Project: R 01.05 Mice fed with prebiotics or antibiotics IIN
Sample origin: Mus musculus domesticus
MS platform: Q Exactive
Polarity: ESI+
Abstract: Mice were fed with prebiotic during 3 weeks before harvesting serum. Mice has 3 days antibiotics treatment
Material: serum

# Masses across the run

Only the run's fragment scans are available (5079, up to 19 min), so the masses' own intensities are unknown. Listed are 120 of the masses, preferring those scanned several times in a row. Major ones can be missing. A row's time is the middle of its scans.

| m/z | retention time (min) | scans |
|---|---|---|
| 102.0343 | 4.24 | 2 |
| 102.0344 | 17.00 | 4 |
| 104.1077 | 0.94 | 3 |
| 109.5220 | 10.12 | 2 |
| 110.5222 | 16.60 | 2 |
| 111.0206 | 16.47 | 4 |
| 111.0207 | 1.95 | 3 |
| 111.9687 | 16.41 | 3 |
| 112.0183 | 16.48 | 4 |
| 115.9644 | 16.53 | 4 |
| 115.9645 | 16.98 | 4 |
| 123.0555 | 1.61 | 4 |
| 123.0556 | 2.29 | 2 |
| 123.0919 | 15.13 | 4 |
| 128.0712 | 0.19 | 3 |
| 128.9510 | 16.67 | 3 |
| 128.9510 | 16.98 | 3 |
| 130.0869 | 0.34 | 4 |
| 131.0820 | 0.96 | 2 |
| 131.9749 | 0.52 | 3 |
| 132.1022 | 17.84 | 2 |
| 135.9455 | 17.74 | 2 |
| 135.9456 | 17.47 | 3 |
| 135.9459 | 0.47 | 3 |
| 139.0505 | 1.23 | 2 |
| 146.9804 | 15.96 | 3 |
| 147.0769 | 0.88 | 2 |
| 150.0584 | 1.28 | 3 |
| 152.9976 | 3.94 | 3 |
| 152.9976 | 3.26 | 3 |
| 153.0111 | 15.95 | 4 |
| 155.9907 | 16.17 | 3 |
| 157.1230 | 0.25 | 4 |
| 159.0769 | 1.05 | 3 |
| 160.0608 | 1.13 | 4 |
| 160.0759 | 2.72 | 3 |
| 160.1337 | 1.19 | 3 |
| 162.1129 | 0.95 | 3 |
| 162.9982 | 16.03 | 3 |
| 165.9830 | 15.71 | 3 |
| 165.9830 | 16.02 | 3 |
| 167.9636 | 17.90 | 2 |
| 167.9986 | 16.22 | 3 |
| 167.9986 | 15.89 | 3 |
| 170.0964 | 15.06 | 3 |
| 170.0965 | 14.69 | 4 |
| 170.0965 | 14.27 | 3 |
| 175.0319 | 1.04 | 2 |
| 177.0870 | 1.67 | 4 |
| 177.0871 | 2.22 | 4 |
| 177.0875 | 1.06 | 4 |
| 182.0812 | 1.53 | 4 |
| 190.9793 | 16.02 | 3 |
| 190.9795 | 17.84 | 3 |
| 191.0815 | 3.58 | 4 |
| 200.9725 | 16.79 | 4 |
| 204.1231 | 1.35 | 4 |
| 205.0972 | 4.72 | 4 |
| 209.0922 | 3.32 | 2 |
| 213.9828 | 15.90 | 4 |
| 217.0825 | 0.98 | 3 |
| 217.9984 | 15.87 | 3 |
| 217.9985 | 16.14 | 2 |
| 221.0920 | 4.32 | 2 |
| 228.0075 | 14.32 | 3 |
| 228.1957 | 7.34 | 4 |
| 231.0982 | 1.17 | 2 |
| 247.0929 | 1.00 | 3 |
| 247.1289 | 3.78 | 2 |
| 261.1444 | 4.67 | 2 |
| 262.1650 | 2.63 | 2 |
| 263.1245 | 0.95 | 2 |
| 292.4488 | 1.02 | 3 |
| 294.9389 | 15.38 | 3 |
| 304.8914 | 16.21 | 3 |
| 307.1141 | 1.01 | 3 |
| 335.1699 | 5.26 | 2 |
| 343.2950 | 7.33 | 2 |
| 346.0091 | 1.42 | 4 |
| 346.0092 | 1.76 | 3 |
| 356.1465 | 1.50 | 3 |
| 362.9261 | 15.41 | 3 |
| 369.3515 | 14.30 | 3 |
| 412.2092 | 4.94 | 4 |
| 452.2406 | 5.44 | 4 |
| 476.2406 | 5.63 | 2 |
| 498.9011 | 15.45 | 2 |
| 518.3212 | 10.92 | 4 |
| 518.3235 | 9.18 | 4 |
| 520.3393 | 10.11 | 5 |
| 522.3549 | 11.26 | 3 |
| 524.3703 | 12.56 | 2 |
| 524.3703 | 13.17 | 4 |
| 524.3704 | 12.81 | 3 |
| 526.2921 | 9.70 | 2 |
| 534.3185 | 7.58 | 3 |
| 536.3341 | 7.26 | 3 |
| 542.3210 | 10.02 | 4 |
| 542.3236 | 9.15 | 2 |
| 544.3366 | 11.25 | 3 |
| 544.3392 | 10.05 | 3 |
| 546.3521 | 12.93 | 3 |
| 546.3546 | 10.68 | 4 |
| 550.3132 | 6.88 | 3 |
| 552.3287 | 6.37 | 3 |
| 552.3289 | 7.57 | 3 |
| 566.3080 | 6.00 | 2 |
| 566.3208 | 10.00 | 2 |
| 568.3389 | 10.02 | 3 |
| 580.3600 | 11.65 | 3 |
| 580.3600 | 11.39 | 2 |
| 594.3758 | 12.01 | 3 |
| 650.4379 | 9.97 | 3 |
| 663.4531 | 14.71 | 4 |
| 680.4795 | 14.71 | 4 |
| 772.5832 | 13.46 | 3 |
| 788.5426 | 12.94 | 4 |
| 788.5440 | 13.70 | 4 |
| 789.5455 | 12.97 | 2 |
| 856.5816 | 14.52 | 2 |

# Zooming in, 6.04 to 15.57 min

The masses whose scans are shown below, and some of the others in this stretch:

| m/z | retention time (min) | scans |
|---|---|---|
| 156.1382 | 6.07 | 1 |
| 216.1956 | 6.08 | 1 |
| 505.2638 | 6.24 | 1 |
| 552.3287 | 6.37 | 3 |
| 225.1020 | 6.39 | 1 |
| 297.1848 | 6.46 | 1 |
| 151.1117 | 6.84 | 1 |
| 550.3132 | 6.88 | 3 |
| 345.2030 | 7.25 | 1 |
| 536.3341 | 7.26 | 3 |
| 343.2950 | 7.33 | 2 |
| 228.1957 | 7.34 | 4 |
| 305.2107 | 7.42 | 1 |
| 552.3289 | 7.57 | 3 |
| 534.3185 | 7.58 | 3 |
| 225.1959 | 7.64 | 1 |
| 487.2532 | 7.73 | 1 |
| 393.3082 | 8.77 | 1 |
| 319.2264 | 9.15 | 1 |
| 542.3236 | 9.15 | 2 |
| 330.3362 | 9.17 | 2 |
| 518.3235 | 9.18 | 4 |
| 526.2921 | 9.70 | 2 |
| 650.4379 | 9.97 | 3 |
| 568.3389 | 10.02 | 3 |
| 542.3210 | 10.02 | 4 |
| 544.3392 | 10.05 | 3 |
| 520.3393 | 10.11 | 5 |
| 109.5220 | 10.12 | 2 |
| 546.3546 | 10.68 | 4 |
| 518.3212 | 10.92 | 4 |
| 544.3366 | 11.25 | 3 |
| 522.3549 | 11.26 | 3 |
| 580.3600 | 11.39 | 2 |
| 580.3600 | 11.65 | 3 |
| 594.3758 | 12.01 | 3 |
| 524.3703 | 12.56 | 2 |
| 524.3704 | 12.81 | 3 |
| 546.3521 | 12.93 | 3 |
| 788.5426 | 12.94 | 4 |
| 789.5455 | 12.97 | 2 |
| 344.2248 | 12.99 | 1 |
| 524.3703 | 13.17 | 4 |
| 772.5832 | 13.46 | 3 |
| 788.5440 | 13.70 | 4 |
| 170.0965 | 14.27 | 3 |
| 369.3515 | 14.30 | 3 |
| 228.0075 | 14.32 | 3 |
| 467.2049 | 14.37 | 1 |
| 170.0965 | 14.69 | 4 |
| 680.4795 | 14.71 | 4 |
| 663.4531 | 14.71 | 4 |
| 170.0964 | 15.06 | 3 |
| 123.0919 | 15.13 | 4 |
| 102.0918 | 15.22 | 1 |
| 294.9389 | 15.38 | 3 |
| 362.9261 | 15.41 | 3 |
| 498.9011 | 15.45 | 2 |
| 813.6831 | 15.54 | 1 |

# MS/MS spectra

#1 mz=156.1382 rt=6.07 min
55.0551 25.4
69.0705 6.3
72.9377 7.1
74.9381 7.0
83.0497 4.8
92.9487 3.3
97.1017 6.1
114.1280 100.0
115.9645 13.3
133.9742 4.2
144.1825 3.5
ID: Composition C9H18NO+; not identified further. May be an in-source fragment.
Assigned peaks: 114.1280 C7H16N+; 97.1017 C7H13+; 83.0497 C5H7O+; 69.0705 C5H9+; 55.0551 C4H7+

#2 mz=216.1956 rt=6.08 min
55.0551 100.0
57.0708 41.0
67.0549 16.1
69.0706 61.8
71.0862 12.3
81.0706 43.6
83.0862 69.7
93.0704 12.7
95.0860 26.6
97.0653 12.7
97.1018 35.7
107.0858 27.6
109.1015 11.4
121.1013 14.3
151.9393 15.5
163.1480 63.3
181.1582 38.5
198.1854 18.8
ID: Composition C12H26NO2+; not identified further. Class: Fatty Acyls.
Assigned peaks: 198.1854 C12H24NO+; 163.1480 C12H19+; 121.1013 C9H13+; 109.1015 C8H13+; 107.0858 C8H11+; 97.1018 C7H13+; 97.0653 C6H9O+; 95.0860 C7H11+; 93.0704 C7H9+; 83.0862 C6H11+; 81.0706 C6H9+; 71.0862 C5H11+; 69.0706 C5H9+; 67.0549 C5H7+; 57.0708 C4H9+; 55.0551 C4H7+

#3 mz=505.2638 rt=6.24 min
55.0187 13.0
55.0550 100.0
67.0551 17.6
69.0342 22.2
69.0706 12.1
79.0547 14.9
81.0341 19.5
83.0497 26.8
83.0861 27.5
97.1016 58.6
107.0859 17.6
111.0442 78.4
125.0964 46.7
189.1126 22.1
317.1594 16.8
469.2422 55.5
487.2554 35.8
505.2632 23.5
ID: Composition C24H41O11+; not identified further.
Assigned peaks: 505.2632 C24H41O11+ (precursor); 487.2554 C24H39O10+; 317.1594 C15H25O7+; 189.1126 C9H17O4+; 125.0964 C8H13O+; 111.0442 C6H7O2+; 107.0859 C8H11+; 97.1016 C7H13+; 83.0861 C6H11+; 83.0497 C5H7O+; 81.0341 C5H5O+; 79.0547 C6H7+; 69.0706 C5H9+; 69.0342 C4H5O+; 67.0551 C5H7+; 55.0550 C4H7+; 55.0187 C3H3O+

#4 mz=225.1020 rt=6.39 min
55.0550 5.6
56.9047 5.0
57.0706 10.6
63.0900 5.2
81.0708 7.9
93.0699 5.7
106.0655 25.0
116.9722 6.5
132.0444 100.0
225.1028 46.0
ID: Composition C14H13N2O+; not identified further.
Assigned peaks: 225.1028 C14H13N2O+ (precursor); 132.0444 C8H6NO+; 106.0655 C7H8N+; 93.0699 C7H9+; 81.0708 C6H9+; 55.0550 C4H7+

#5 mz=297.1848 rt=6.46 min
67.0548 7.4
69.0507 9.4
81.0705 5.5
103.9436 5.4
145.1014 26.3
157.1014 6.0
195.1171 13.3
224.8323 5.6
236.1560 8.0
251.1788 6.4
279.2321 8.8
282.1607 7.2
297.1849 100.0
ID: Composition C20H25O2+; not identified further.
Assigned peaks: 297.1849 C20H25O2+ (precursor); 236.1560 C18H20+•; 195.1171 C15H15+; 157.1014 C12H13+; 145.1014 C11H13+; 81.0705 C6H9+; 67.0548 C5H7+
Structure candidates for C20H28O4 [M+H-2H2O]+, most likely first: CC(C)(O)c1ccc2c(c1)C(O)CC1C(C)(C(=O)O)CCCC21C 14%; something else 86%

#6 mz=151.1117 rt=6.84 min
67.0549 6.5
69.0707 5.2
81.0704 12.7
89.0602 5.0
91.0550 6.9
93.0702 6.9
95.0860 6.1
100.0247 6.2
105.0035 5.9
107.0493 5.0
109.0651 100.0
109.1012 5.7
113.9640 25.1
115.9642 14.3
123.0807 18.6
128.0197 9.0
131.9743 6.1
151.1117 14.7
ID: Composition C10H15O+; not identified further. Class: Prenol lipids.
Assigned peaks: 151.1117 C10H15O+ (precursor); 123.0807 C8H11O+; 109.1012 C8H13+; 109.0651 C7H9O+; 107.0493 C7H7O+; 95.0860 C7H11+; 93.0702 C7H9+; 91.0550 C7H7+; 81.0704 C6H9+; 69.0707 C5H9+; 67.0549 C5H7+
Structure candidates, most likely first: 2-Methyl-5-(prop-1-en-2-yl)cyclohex-3-enone, C=C(C)C1C=CC(C)C(=O)C1 as [M+H]+ 27%; 4-hydroxy-2-methyl-4-propan-2-ylcyclohex-2-en-1-one, CC1=CC(O)(C(C)C)CCC1=O as [M+H-H2O]+ 8%; 1s-(-)-Verbenone, CC1=CC(=O)C2CC1C2(C)C as [M+H]+ 6%; something else 59%

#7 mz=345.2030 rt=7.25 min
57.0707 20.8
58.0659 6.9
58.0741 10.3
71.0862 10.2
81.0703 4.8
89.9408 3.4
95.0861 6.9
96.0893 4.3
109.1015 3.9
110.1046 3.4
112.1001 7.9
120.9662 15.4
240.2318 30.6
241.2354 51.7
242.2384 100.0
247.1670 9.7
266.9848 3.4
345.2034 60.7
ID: By mass alone: 95.0861 C7H11+, 71.0862 C5H11+, 58.0659 C3H8N+, 57.0707 C4H9+. No confident formula. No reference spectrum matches.

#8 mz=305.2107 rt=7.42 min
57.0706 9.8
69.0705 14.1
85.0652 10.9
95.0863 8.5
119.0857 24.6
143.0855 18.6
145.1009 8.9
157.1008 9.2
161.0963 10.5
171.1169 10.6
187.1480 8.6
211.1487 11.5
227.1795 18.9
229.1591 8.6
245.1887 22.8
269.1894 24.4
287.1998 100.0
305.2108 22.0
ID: Likely formula C19H28O3 ([M+H]+, ion C19H29O3+).

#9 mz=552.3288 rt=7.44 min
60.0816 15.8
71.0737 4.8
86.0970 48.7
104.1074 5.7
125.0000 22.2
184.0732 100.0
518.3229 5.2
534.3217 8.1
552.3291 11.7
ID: A weak lead: LPC 18:2;O2, C26H50NO9P, [M+H]+.
Assigned peaks: 552.3291 C26H51NO9P+ (precursor); 534.3217 C26H49NO8P+; 184.0732 C5H15NO4P+; 125.0000 C2H6O4P+; 104.1074 C5H14NO+; 86.0970 C5H12N+; 60.0816 C3H10N+

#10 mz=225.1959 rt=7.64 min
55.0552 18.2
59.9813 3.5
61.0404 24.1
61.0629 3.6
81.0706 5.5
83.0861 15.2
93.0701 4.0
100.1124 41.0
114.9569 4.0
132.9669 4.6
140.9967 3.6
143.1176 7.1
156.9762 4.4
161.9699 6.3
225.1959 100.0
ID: Formula C13H24N2O, ion [M+H]+. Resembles Dicyclohexylurea (O=C(NC1CCCCC1)NC1CCCCC1) but not peak for peak; possibly an isomer. Class: Organic carbonic acids and derivatives.
Assigned peaks: 225.1959 C13H25N2O+ (precursor); 143.1176 C7H15N2O+; 100.1124 C6H14N+; 83.0861 C6H11+; 55.0552 C4H7+

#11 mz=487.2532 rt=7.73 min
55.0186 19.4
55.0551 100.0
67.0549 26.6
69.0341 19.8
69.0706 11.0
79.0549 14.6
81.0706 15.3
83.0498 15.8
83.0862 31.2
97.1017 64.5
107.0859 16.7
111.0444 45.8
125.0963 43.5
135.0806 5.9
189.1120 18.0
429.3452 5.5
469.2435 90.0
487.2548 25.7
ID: Tentative composition C24H39O10+.
Assigned peaks: 487.2548 C24H39O10+ (precursor); 469.2435 C24H37O9+; 189.1120 C9H17O4+; 135.0806 C9H11O+; 125.0963 C8H13O+; 111.0444 C6H7O2+; 107.0859 C8H11+; 97.1017 C7H13+; 83.0862 C6H11+; 83.0498 C5H7O+; 81.0706 C6H9+; 79.0549 C6H7+; 69.0706 C5H9+; 69.0341 C4H5O+; 67.0549 C5H7+; 55.0551 C4H7+; 55.0186 C3H3O+

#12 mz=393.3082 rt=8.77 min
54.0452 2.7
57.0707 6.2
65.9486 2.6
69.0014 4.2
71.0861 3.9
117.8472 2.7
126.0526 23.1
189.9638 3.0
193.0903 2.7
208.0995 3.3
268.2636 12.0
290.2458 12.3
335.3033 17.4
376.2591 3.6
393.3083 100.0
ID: Likely Myristamidopropyl betaine, CCCCCCCCCCCCCC(=O)NCCC[N+](C)(C)CC(=O)[O-] or a close isomer (C21H42N2O3, [M+Na]+). Class: Carboxylic acids and derivatives.
Assigned peaks: 393.3083 C21H42N2NaO3+ (precursor); 335.3033 C19H40N2NaO+; 290.2458 C17H33NNaO+; 268.2636 C17H34NO+; 126.0526 C4H9NNaO2+; 71.0861 C5H11+; 57.0707 C4H9+

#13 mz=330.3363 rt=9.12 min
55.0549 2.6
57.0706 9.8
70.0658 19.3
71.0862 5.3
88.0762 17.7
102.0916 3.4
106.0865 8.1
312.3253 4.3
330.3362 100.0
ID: Composition C20H44NO2+; not identified further.
Assigned peaks: 330.3362 C20H44NO2+ (precursor); 71.0862 C5H11+; 57.0706 C4H9+; 55.0549 C4H7+

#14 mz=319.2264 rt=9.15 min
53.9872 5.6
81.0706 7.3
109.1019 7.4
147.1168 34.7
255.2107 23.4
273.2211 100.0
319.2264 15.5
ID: Composition C20H31O3+; not identified further. Class: Prenol lipids.
Assigned peaks: 319.2264 C20H31O3+ (precursor); 273.2211 C19H29O+; 255.2107 C19H27+; 147.1168 C11H15+; 109.1019 C8H13+; 81.0706 C6H9+

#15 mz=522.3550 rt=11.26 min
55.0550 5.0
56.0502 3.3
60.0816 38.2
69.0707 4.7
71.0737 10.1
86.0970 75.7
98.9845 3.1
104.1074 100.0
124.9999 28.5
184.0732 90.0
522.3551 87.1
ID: Level 3: LPC 18:1 | C26H52NO7P | [M+H]+.
Assigned peaks: 522.3551 C26H53NO7P+ (precursor); 184.0732 C5H15NO4P+; 124.9999 C2H6O4P+; 104.1074 C5H14NO+; 86.0970 C5H12N+; 69.0707 C5H9+; 60.0816 C3H10N+; 55.0550 C4H7+

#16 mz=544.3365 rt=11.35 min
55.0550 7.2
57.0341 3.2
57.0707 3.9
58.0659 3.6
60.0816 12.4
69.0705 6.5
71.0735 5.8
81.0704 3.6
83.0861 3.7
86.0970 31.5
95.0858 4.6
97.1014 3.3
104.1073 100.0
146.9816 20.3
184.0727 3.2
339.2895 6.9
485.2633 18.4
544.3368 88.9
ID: Comes out with scan 15, and together they fit one molecule, C26H52NO7P, as [M+H]+ there and [M+Na]+ here. C26H52NO7P, [M+Na]+: LPC 18:1 or an isomer (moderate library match). The chain is known only by its carbons and double bonds. Belongs to lysophosphatidylcholine.
Assigned peaks: 544.3368 C26H52NNaO7P+ (precursor); 485.2633 C23H43NaO7P+; 146.9816 C2H5NaO4P+; 104.1073 C5H14NO+; 97.1014 C7H13+; 95.0858 C7H11+; 86.0970 C5H12N+; 83.0861 C6H11+; 81.0704 C6H9+

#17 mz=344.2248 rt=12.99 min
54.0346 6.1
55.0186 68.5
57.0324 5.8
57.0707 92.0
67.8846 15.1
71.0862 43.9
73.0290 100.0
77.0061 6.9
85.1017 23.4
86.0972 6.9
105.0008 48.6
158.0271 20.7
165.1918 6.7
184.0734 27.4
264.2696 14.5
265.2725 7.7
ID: Tentative composition C18H34NO3S+.
Assigned peaks: 264.2696 C18H34N+; 158.0271 C6H8NO2S+; 105.0008 C3H5O2S+; 86.0972 C5H12N+; 85.1017 C6H13+; 77.0061 C2H5OS+; 73.0290 C3H5O2+; 71.0862 C5H11+; 57.0707 C4H9+; 55.0186 C3H3O+; 54.0346 C3H4N+
Structure candidates for C18H33NO3S [M+H]+, most likely first: CCCCCCCCCCCCOC(=O)CCS(=O)CCC#N (in silico) 15%; something else 85%

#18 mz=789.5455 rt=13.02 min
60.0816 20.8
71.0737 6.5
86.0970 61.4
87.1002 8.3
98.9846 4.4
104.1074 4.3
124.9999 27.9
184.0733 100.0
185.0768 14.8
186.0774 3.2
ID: By mass alone: 86.0970 C5H12N+, 60.0816 C3H10N+. No confident formula. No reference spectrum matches.

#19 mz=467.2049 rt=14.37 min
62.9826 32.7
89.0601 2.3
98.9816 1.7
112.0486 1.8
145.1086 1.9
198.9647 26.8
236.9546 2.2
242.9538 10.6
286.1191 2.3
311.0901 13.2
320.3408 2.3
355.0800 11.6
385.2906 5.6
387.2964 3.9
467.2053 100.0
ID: By mass alone: 145.1086 C5H13N4O+, 89.0601 C4H9O2+. No confident formula. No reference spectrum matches.

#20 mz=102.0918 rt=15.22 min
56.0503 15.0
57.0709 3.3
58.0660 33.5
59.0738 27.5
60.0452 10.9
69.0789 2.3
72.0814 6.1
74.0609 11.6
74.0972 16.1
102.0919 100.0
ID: Composition C5H12NO+; not identified further. Class: Organonitrogen compounds.
Assigned peaks: 102.0919 C5H12NO+ (precursor); 74.0972 C4H12N+; 74.0609 C3H8NO+; 72.0814 C4H10N+; 60.0452 C2H6NO+; 58.0660 C3H8N+; 57.0709 C4H9+; 56.0503 C3H6N+

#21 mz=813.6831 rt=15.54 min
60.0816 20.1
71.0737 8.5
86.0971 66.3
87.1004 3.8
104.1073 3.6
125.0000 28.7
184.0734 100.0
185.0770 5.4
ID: [M+H]+ of SM 42:2;O2, C47H93N2O6P.
Assigned peaks: 184.0734 C5H15NO4P+; 125.0000 C2H6O4P+; 86.0971 C5H12N+; 60.0816 C3H10N+

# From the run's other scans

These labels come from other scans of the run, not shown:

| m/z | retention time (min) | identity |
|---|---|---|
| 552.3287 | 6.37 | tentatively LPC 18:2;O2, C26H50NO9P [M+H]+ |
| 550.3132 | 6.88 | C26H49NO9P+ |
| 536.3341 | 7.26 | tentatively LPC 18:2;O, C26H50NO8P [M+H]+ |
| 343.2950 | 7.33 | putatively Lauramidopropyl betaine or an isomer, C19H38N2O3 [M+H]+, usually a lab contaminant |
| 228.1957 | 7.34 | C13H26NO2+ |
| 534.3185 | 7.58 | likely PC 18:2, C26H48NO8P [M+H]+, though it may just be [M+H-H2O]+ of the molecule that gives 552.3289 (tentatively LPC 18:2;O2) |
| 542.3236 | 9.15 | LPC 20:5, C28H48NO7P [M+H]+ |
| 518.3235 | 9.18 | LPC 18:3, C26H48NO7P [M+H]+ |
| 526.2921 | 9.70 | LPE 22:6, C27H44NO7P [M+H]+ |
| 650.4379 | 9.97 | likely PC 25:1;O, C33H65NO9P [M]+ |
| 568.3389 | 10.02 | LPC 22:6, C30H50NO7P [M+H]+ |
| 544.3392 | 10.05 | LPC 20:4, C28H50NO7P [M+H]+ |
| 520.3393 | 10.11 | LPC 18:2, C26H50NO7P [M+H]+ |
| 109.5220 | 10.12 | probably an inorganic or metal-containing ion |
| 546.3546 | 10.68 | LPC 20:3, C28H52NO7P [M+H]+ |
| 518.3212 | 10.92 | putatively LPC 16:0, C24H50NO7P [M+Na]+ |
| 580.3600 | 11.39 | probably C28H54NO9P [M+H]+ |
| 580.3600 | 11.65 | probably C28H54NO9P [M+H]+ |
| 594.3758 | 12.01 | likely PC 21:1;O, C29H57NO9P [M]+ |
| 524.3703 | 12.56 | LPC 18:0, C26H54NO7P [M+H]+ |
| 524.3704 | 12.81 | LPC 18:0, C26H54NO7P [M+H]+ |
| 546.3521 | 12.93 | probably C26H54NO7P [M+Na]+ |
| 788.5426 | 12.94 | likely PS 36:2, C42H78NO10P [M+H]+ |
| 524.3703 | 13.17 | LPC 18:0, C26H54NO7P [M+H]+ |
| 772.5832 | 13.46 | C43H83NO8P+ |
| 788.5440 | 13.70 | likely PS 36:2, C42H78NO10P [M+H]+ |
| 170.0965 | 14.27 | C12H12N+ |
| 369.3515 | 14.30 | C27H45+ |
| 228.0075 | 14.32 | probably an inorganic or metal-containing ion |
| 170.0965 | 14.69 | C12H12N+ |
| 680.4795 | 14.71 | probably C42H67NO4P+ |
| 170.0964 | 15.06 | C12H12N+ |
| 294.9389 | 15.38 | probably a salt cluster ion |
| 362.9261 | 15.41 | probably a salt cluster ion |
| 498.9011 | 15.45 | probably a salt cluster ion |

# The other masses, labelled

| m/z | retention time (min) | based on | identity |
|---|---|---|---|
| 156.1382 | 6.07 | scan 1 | C9H18NO+ |
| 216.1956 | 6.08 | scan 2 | C12H26NO2+ |
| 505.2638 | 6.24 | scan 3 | C24H41O11+ |
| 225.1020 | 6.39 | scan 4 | C14H13N2O+ |
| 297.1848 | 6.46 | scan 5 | C20H25O2+ |
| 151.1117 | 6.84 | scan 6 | C10H15O+ |
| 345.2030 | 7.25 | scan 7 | unknown |
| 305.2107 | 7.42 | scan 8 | probably C19H28O3 [M+H]+ |
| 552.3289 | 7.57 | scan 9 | tentatively LPC 18:2;O2, C26H50NO9P [M+H]+ |
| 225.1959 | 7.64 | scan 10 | tentatively Dicyclohexylurea or an isomer, C13H24N2O [M+H]+, usually a lab contaminant |
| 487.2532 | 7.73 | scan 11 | tentatively C24H39O10+ |
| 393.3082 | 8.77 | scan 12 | likely Myristamidopropyl betaine or an isomer, C21H42N2O3 [M+Na]+, usually a lab contaminant |
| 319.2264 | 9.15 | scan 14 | C20H31O3+ |
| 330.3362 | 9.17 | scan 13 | C20H44NO2+ |
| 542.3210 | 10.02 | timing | probably [M+Na]+ of the molecule that gives 520.3393 (LPC 18:2) |
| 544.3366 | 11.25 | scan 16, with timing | probably [M+Na]+ of the molecule that gives 522.3549 (LPC 18:1) |
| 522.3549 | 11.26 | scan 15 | LPC 18:1, C26H52NO7P [M+H]+ |
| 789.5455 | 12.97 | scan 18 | unknown |
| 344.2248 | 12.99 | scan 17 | tentatively C18H34NO3S+ |
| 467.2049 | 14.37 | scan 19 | unknown |
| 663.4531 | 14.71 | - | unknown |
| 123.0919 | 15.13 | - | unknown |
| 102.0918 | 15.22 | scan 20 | C5H12NO+ |
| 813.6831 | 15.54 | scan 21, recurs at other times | SM 42:2;O2, C47H93N2O6P [M+H]+ (perhaps background, or a peak's tail) |

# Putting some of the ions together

- At 10.11 min, 2 masses probably come from one molecule, LPC 18:2 (C26H50NO7P): 520.3393 [M+H]+ and 542.3210 [M+Na]+.
- At 11.26 min, 2 masses probably come from one molecule, LPC 18:1 (C26H52NO7P): 522.3549 [M+H]+ and 544.3366 [M+Na]+.